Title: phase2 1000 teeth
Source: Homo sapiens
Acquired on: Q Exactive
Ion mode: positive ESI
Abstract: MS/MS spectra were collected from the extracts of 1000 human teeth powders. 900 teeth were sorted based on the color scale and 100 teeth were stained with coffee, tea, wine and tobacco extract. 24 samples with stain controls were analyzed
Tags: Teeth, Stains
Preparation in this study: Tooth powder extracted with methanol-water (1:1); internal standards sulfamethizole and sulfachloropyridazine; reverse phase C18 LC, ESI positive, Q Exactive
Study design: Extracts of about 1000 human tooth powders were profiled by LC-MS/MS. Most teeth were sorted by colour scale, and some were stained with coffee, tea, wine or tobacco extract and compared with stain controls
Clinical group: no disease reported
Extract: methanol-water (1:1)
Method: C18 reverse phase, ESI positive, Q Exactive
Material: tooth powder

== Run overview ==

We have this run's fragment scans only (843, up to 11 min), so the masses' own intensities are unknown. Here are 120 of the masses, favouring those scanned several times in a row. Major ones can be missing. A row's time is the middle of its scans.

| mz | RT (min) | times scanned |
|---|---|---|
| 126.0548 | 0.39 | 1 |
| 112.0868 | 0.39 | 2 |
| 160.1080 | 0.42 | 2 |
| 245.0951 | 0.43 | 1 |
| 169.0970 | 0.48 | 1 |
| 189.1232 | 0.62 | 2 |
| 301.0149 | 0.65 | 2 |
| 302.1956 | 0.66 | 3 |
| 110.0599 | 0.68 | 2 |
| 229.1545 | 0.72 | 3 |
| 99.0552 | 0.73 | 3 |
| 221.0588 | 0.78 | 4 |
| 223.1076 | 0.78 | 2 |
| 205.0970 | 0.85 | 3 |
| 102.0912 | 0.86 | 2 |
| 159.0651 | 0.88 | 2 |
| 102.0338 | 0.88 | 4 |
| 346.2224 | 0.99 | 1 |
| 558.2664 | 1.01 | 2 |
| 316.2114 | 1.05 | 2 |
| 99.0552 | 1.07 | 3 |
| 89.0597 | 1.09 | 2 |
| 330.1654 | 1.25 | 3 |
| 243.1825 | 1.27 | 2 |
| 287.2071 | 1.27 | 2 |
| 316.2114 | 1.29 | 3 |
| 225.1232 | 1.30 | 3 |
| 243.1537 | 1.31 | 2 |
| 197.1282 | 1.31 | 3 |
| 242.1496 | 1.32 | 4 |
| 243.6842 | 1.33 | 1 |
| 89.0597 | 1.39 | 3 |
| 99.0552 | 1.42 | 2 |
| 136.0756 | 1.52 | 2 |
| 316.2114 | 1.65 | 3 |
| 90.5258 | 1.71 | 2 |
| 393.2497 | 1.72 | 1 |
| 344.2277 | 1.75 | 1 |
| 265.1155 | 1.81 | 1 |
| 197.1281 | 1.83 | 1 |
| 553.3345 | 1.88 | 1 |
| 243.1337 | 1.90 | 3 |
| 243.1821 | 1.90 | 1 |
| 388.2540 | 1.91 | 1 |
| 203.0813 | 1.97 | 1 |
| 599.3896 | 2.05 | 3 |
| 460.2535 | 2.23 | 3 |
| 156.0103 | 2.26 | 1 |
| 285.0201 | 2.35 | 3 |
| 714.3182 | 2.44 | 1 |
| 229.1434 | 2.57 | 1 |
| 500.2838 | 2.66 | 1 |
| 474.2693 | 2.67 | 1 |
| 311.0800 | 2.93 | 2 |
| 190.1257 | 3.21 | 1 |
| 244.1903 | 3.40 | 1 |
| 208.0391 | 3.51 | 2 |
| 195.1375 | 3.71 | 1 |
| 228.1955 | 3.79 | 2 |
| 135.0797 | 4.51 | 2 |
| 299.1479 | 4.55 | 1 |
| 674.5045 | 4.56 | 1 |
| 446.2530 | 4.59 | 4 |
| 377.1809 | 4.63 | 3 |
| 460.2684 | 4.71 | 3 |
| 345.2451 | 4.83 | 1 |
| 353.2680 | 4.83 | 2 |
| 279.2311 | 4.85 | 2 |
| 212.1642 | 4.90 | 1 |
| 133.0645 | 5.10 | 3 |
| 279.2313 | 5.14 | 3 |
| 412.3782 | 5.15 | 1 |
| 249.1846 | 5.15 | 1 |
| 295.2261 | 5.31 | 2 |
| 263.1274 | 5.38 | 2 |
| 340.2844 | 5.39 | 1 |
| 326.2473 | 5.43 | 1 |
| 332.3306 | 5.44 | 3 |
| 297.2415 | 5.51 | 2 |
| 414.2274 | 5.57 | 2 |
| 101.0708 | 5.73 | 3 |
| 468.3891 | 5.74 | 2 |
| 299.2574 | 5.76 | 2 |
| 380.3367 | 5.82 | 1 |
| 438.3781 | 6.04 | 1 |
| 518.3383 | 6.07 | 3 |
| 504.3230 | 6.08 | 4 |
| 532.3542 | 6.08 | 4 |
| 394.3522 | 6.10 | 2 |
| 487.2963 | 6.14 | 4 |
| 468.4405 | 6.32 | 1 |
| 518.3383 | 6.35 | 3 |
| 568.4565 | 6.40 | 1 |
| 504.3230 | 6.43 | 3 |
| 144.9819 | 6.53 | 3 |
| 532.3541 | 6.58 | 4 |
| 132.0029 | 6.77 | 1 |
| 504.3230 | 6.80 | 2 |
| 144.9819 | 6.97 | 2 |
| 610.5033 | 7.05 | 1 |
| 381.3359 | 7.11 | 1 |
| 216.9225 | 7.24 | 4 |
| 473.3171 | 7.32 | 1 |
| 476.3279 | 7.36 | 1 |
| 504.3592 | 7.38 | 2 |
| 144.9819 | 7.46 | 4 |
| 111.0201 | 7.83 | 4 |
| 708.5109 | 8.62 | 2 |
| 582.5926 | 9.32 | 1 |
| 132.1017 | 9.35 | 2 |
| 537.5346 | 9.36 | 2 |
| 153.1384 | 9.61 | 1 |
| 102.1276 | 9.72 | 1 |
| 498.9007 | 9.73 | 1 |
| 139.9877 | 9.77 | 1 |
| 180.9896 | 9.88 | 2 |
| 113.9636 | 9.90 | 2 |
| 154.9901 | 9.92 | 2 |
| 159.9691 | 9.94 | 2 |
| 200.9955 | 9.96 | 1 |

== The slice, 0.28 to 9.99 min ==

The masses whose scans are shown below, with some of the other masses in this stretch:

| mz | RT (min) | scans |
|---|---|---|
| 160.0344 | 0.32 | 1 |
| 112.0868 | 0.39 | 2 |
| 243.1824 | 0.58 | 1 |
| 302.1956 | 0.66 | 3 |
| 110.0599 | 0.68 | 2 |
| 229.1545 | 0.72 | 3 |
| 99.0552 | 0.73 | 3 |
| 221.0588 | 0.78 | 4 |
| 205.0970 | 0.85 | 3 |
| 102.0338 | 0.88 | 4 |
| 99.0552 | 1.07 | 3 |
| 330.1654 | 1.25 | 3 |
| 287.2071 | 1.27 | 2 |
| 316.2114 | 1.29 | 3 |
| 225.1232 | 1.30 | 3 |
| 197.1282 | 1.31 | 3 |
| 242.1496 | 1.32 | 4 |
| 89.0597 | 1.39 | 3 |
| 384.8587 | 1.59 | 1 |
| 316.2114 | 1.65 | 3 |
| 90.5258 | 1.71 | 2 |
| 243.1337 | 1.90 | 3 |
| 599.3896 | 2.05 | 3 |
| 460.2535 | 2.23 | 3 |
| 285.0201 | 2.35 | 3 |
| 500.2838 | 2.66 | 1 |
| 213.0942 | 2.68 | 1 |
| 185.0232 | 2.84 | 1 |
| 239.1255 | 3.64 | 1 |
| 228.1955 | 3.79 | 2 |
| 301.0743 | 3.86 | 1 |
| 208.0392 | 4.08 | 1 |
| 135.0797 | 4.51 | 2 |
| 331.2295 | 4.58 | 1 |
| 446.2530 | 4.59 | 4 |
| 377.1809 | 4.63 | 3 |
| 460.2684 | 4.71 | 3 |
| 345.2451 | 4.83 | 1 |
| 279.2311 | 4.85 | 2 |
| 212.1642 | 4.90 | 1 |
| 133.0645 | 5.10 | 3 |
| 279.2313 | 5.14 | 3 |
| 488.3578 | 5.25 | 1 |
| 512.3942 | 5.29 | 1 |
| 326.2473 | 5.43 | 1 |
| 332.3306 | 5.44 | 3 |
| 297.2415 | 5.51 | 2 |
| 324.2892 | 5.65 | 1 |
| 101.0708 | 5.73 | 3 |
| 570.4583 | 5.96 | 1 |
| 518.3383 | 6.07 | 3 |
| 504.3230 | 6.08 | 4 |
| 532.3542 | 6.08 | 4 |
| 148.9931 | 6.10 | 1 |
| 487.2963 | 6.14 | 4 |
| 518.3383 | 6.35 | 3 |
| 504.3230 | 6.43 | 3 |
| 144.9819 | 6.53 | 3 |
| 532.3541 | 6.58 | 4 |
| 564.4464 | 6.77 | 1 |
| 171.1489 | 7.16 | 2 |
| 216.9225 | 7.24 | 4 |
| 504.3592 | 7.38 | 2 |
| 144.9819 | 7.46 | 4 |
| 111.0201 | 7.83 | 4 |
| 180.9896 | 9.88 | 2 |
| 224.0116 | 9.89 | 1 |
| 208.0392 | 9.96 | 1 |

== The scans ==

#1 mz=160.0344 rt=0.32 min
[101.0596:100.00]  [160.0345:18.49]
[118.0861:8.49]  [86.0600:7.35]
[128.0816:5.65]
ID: No annotation.

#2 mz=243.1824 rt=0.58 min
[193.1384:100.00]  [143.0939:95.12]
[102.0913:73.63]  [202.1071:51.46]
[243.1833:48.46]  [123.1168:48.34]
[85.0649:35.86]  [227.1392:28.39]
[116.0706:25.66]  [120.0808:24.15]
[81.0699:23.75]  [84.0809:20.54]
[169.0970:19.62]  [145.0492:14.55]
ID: By mass alone: 123.1168 C9H15+, 120.0808 C8H10N+, 116.0706 C5H10NO2+, 84.0809 C5H10N+, 81.0699 C6H9+. Commonly read as 120.0808 (phenylalanine immonium), 84.0809 (lysine or pipecolate immonium), though other structures fit.

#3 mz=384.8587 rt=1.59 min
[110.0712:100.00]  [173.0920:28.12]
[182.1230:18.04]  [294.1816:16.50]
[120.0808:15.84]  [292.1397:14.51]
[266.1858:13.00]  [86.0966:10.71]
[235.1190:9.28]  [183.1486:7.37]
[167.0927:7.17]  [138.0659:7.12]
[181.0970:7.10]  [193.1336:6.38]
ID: By mass alone: 138.0659 C6H8N3O+, 120.0808 C8H10N+, 86.0966 C5H12N+. Commonly read as 120.0808 (phenylalanine immonium), though other structures fit.

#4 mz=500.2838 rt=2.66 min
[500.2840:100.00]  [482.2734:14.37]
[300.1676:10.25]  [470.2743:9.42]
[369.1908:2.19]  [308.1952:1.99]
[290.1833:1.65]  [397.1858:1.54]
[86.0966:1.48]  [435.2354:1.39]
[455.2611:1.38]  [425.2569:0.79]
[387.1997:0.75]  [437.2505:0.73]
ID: Tentatively CC(C)CC(NC(=O)C(CC(C)C)NC(=O)C(Cc1ccccc1)NC(=O)C(N)CO)C(N)=O or a related isomer (C24H39N5O5, [M+Na]+). Likely class: Polypeptides.
Fragment ions: m/z 500.2840 C24H39N5NaO5+ precursor; m/z 482.2734 C24H37N5NaO4+ (loss of H2O); m/z 470.2743 C23H37N5NaO4+ (loss of CH2O); m/z 455.2611 C23H36N4NaO4+ (loss of CH3NO); m/z 437.2505 C23H34N4NaO3+ (loss of CH5NO2); m/z 425.2569 C24H33N4O3+; m/z 387.1997 C18H28N4NaO4+; m/z 86.0966 C5H12N+

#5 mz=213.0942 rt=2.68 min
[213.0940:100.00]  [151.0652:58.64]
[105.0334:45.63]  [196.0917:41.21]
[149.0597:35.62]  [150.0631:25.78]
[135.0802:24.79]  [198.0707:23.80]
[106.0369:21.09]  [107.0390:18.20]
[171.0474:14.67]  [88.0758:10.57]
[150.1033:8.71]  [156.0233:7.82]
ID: Ion C11H17O2S+, likely [M+H]+ of C11H16O2S; structure open.
Fragment ions: m/z 213.0940 C11H17O2S+ precursor; m/z 198.0707 C10H14O2S+•; m/z 196.0917 C11H16OS+•; m/z 171.0474 C8H11O2S+ (loss of C3H6); m/z 156.0233 C7H8O2S+•; m/z 150.1033 C10H14O+•; m/z 149.0597 C9H9O2+; m/z 135.0802 C9H11O+ (loss of C2H6OS); m/z 105.0334 C7H5O+

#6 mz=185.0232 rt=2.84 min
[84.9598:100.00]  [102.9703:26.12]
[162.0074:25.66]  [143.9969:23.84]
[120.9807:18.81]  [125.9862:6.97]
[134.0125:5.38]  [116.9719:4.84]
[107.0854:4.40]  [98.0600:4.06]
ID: Probably not a sample metabolite as such: calcium adduct ion, CaC5H9N2O3+.

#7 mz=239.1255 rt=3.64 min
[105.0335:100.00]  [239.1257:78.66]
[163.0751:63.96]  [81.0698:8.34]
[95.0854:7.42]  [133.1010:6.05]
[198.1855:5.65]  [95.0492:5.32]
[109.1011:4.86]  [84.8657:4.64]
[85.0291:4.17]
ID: By mass alone: 95.0854 C7H11+, 81.0698 C6H9+.

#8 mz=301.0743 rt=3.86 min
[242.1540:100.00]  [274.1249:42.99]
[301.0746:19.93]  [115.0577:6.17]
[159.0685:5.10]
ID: Ion formula probably C18H15NaOP+. Another ion of the same compound would help confirm this. Much of the strong signal is not assigned to this ion.

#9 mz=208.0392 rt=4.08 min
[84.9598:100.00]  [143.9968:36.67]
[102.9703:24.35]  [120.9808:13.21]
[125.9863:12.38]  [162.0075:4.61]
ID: Probably not a sample metabolite as such: calcium adduct ion, CaC7H10N3O2+.

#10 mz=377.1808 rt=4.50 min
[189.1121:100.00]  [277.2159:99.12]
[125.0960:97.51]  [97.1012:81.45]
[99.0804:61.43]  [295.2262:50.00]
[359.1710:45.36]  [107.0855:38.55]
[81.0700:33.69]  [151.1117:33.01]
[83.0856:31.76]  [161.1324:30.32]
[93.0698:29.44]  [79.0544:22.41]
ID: Precursor loses H2O to 359.1710. By mass alone: 161.1324 C12H17+, 107.0855 C8H11+, 97.1012 C7H13+, 93.0698 C7H9+, 83.0856 C6H11+, 81.0700 C6H9+, 79.0544 C6H7+.

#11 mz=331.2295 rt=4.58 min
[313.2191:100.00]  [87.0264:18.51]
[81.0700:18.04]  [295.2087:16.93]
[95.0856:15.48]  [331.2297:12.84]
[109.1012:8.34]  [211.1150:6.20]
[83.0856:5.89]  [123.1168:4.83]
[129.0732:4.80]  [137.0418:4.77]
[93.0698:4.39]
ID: Ion C18H35O3S+, likely [M+H]+ of C18H34O3S; structure open.
Candidates for C18H34O3S [M+H]+, with the chance of each: O=C(O)CCCCCCCC1CCC(CCCCCCO)S1 (in silico) 0.07; 8-[3-[(2R)-2-hydroxyoctyl]thiiran-2-yl]octanoic acid, CCCCCCC(O)CC1SC1CCCCCCCC(=O)O 0.04; other 0.89
Fragment ions: m/z 331.2297 C18H35O3S+ precursor; m/z 313.2191 C18H33O2S+ (loss of H2O); m/z 295.2087 C18H31OS+ (loss of 2 H2O); m/z 137.0418 C8H9S+; m/z 129.0732 C7H13S+; m/z 123.1168 C9H15+; m/z 109.1012 C8H13+; m/z 95.0856 C7H11+; m/z 93.0698 C7H9+; m/z 87.0264 C4H7S+; m/z 83.0856 C6H11+; m/z 81.0700 C6H9+

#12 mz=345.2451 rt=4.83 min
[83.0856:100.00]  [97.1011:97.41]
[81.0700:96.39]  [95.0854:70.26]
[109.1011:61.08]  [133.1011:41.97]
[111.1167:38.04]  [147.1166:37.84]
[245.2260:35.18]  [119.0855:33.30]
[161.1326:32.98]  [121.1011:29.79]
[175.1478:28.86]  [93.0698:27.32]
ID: Formula candidates: C19H37O3S+ 0.69. If C19H37O3S+: fragment formulas: 245.2260 C18H29+, 175.1478 C13H19+, 161.1326 C12H17+, 147.1166 C11H15+, 133.1011 C10H13+, 121.1011 C9H13+, 119.0855 C9H11+, 111.1167 C8H15+, 109.1011 C8H13+, 97.1011 C7H13+, 95.0854 C7H11+, 93.0698 C7H9+, 83.0856 C6H11+, 81.0700 C6H9+.

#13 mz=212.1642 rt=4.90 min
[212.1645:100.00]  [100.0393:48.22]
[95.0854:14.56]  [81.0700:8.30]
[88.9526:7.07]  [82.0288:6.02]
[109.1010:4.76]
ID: Ion C12H22NO2+, likely [M+H]+ of C12H21NO2; structure open.
Fragment ions: m/z 212.1645 C12H22NO2+ precursor; m/z 109.1010 C8H13+; m/z 100.0393 C4H6NO2+; m/z 95.0854 C7H11+; m/z 82.0288 C4H4NO+; m/z 81.0700 C6H9+

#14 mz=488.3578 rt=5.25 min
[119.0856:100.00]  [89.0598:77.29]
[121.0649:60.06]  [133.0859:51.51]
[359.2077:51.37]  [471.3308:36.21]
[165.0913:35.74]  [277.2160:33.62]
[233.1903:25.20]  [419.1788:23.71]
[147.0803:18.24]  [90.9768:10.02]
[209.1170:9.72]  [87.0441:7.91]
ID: [M+NH4]+ of C26H46O7, probably CC(C)(C)CC(C)(C)c1ccc(OCCOCCOCCOCCOCCOCCO)cc1. Likely class: Benzene and substituted derivatives.
Candidates for C26H46O7 [M+NH4]+, with the chance of each: CC(C)(C)CC(C)(C)c1ccc(OCCOCCOCCOCCOCCOCCO)cc1 0.75; other 0.25
Fragment ions: m/z 471.3308 C26H47O7+ (loss of NH3); m/z 359.2077 C18H31O7+ from *c1ccc(OCCOCCOCCOCCOCCOCCO)cc1; m/z 233.1903 C16H25O+ from *CCOc1ccc(C(C)(C)CC(C)(C)C)cc1; m/z 209.1170 C12H17O3+; m/z 165.0913 C10H13O2+; m/z 147.0803 C10H11O+; m/z 121.0649 C8H9O+; m/z 119.0856 C9H11+; m/z 87.0441 C4H7O2+

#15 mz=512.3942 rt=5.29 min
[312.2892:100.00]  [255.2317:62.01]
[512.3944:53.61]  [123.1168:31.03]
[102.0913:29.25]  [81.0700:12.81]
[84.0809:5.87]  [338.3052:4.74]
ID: Ion C29H54NO6+, likely [M+H]+ of C29H53NO6; structure open.
Candidates for C29H53NO6 [M+H]+, with the chance of each: CCCCCCCCCCCCCC(=O)OCCN1C(C)(C)CC(OC(=O)CCC(=O)O)CC1(C)C (in silico) 0.17; other 0.83
Fragment ions: m/z 512.3944 C29H54NO6+ precursor; m/z 338.3052 C21H40NO2+; m/z 312.2892 C19H38NO2+; m/z 255.2317 C16H31O2+; m/z 123.1168 C9H15+; m/z 102.0913 C5H12NO+; m/z 84.0809 C5H10N+; m/z 81.0700 C6H9+

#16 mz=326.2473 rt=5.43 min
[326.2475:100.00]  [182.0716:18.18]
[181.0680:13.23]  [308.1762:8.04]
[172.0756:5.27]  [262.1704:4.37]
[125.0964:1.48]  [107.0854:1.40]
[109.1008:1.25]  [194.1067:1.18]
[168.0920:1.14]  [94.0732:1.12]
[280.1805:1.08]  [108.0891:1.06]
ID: By mass alone: 125.0964 C8H13O+, 109.1008 C8H13+, 107.0854 C8H11+.

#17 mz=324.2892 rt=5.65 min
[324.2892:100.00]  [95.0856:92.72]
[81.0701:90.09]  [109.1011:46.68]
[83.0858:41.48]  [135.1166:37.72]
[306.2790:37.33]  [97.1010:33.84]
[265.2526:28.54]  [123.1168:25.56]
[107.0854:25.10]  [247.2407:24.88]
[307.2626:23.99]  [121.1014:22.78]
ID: Ion C20H38NO2+, likely [M+H]+ of C20H37NO2; structure open.
Fragment ions: m/z 324.2892 C20H38NO2+ precursor; m/z 307.2626 C20H35O2+ (loss of NH3); m/z 306.2790 C20H36NO+ (loss of H2O); m/z 265.2526 C18H33O+ (loss of C2H5NO); m/z 247.2407 C18H31+ (loss of C2H7NO2); m/z 135.1166 C10H15+; m/z 123.1168 C9H15+; m/z 121.1014 C9H13+; m/z 109.1011 C8H13+; m/z 107.0854 C8H11+; m/z 97.1010 C7H13+; m/z 95.0856 C7H11+; m/z 83.0858 C6H11+; m/z 81.0701 C6H9+

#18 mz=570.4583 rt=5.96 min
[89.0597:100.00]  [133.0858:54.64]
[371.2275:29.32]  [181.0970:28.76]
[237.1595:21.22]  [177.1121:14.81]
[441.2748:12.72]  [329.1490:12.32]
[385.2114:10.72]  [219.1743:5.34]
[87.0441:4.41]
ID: Ion C29H64NO9+, likely [M+NH4]+ of C29H60O9; structure open. This scan alone may not settle the call.
Candidates for C29H60O9 [M+NH4]+, with the chance of each: CCCCCCCCCCCCCOCCOCCOCCOCCOCCOCCOCCOCCO 0.17; CCCCCCCCCCCCOCCOCCOCCOCCOCCOCCOCCOCCOC 0.03; other 0.80
Fragment ions: m/z 371.2275 C16H35O9+; m/z 219.1743 C15H23O+; m/z 177.1121 C8H17O4+; m/z 133.0858 C6H13O3+; m/z 89.0597 C4H9O2+; m/z 87.0441 C4H7O2+

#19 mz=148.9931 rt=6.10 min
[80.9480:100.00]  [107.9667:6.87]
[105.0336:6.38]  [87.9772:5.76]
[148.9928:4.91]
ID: Likely inorganic or metal-containing ion.

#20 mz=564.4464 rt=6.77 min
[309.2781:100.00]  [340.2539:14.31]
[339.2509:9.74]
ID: [M+NH4]+ of C30H58O8; probably CCCCCCCCC=CCCCCCCCC(=O)OCCOCCOCCOCCOCCOCCO or a near isomer. Likely class: Fatty Acyls.
Fragment ions: m/z 309.2781 C20H37O2+

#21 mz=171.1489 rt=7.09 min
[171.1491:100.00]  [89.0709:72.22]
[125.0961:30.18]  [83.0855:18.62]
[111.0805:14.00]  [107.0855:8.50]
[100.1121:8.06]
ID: Ion C9H19N2O+, likely [M+H]+ of C9H18N2O; structure open.
Candidates for C9H18N2O [M+H]+, with the chance of each: 2-amino-N-cyclohexylpropanamide, CC(N)C(=O)NC1CCCCC1 0.07; 2-(methylamino)-N-(1-methylcyclopentyl)acetamide, CNCC(=O)NC1(C)CCCC1 0.04; 1-Cyclohexyl-3-ethylurea, CCNC(=O)NC1CCCCC1 0.04; other 0.85
Fragment ions: m/z 171.1491 C9H19N2O+ precursor; m/z 125.0961 C8H13O+ (loss of CH6N2); m/z 111.0805 C7H11O+ (loss of C2H8N2); m/z 107.0855 C8H11+; m/z 100.1121 C6H14N+ (loss of C3H5NO); m/z 89.0709 C3H9N2O+ (loss of C6H10); m/z 83.0855 C6H11+ (loss of C3H8N2O)

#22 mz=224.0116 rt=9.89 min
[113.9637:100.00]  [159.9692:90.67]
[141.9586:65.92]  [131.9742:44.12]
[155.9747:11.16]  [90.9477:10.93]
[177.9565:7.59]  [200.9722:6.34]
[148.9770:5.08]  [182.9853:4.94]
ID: Likely inorganic or metal-containing ion.

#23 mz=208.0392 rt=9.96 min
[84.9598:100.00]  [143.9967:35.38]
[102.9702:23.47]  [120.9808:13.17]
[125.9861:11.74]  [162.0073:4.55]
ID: Probably not a sample metabolite as such: calcium adduct ion, CaC7H10N3O2+.

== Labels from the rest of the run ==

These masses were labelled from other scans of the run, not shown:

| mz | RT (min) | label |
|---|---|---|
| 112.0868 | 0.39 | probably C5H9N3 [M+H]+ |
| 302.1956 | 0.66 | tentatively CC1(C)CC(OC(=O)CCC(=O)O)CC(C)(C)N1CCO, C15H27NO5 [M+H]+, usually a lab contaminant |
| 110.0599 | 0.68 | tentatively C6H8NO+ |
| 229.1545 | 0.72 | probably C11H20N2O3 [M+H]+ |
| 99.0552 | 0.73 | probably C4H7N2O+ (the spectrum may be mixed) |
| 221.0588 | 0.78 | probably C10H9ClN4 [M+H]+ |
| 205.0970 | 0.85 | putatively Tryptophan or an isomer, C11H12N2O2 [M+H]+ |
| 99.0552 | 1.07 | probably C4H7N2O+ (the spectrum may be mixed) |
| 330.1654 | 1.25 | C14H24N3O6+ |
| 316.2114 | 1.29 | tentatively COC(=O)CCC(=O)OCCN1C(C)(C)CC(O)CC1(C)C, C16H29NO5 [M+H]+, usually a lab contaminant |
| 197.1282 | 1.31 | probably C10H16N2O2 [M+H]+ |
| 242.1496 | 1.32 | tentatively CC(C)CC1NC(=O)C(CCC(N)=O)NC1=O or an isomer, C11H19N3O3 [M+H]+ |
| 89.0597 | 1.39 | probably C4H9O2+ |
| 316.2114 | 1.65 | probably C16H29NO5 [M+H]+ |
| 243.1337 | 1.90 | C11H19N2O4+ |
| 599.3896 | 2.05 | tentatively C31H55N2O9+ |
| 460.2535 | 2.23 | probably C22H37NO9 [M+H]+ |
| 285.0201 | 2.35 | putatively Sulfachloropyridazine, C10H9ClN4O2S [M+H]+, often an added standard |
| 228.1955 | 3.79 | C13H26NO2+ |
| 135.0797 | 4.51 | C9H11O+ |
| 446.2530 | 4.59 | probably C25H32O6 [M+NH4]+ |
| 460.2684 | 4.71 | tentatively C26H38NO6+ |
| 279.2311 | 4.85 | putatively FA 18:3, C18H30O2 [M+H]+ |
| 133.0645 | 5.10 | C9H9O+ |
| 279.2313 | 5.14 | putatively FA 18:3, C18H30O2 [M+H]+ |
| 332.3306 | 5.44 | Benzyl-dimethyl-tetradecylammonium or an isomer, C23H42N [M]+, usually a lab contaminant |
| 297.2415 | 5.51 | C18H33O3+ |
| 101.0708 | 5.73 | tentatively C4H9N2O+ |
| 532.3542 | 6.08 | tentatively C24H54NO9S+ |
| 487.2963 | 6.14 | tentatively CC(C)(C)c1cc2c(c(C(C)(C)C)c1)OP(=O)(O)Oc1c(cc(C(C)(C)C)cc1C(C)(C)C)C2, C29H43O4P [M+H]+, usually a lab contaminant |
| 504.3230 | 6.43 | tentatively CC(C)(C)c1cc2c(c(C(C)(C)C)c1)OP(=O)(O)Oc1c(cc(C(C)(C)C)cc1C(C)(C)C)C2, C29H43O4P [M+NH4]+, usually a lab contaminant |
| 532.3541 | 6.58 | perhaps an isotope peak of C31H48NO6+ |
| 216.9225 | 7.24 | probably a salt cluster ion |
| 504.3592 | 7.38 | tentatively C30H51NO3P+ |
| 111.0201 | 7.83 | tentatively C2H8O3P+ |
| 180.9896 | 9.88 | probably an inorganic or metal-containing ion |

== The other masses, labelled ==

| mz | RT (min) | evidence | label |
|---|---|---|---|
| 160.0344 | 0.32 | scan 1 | no label |
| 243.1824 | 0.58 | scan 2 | no label |
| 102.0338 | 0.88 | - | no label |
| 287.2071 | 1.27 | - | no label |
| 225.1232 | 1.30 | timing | probably [M+H-NH3]+ of the molecule that gives 242.1496 (tentatively CC(C)CC1NC(=O)C(CCC(N)=O)NC1=O or an isomer) |
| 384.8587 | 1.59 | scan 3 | no label |
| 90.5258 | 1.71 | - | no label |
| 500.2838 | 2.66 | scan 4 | tentatively CC(C)CC(NC(=O)C(CC(C)C)NC(=O)C(Cc1ccccc1)NC(=O)C(N)CO)C(N)=O or an isomer, C24H39N5O5 [M+Na]+ |
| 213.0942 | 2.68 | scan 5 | probably C11H16O2S [M+H]+ |
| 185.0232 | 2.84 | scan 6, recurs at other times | probably a calcium adduct ion (perhaps background, or a peak's tail) |
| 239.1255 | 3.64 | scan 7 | no label |
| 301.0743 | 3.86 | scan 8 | tentatively C18H15NaOP+ (the spectrum may be mixed) |
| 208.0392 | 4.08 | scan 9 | probably a calcium adduct ion |
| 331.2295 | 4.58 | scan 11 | probably C18H34O3S [M+H]+ |
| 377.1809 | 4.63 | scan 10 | no label |
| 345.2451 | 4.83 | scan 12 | no label |
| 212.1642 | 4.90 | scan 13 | probably C12H21NO2 [M+H]+ |
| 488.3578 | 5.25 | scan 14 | likely CC(C)(C)CC(C)(C)c1ccc(OCCOCCOCCOCCOCCOCCO)cc1, C26H46O7 [M+NH4]+, usually a lab contaminant |
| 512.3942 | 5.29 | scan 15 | probably C29H53NO6 [M+H]+ |
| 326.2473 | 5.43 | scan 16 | no label |
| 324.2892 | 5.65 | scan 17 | probably C20H37NO2 [M+H]+ |
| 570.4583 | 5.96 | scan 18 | probably C29H60O9 [M+NH4]+, in a PEG-type series, so probably a contaminant |
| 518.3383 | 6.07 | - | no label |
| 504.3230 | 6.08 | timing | probably [M+NH4]+ of the molecule that gives 487.2963 (C29H43O4P), usually a lab contaminant |
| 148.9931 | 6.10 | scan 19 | probably an inorganic or metal-containing ion |
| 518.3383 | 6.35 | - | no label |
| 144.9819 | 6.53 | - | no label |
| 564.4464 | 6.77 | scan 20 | likely CCCCCCCCC=CCCCCCCCC(=O)OCCOCCOCCOCCOCCOCCO or an isomer, C30H58O8 [M+NH4]+, usually a lab contaminant |
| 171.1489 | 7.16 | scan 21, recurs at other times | probably C9H18N2O [M+H]+ (perhaps background, or a peak's tail) |
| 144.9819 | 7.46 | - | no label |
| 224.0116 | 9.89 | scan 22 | probably an inorganic or metal-containing ion |
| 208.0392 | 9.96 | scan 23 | probably a calcium adduct ion |

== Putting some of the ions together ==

- At 1.32 min, 2 masses probably come from one molecule, tentatively CC(C)CC1NC(=O)C(CCC(N)=O)NC1=O or an isomer (C11H19N3O3): 242.1496 [M+H]+ and 225.1232 [M+H-NH3]+.
- At 6.14 min, 2 masses probably come from one molecule, tentatively CC(C)(C)c1cc2c(c(C(C)(C)C)c1)OP(=O)(O)Oc1c(cc(C(C)(C)C)cc1C(C)(C)C)C2 (C29H43O4P), usually a lab contaminant: 487.2963 [M+H]+ and 504.3230 [M+NH4]+.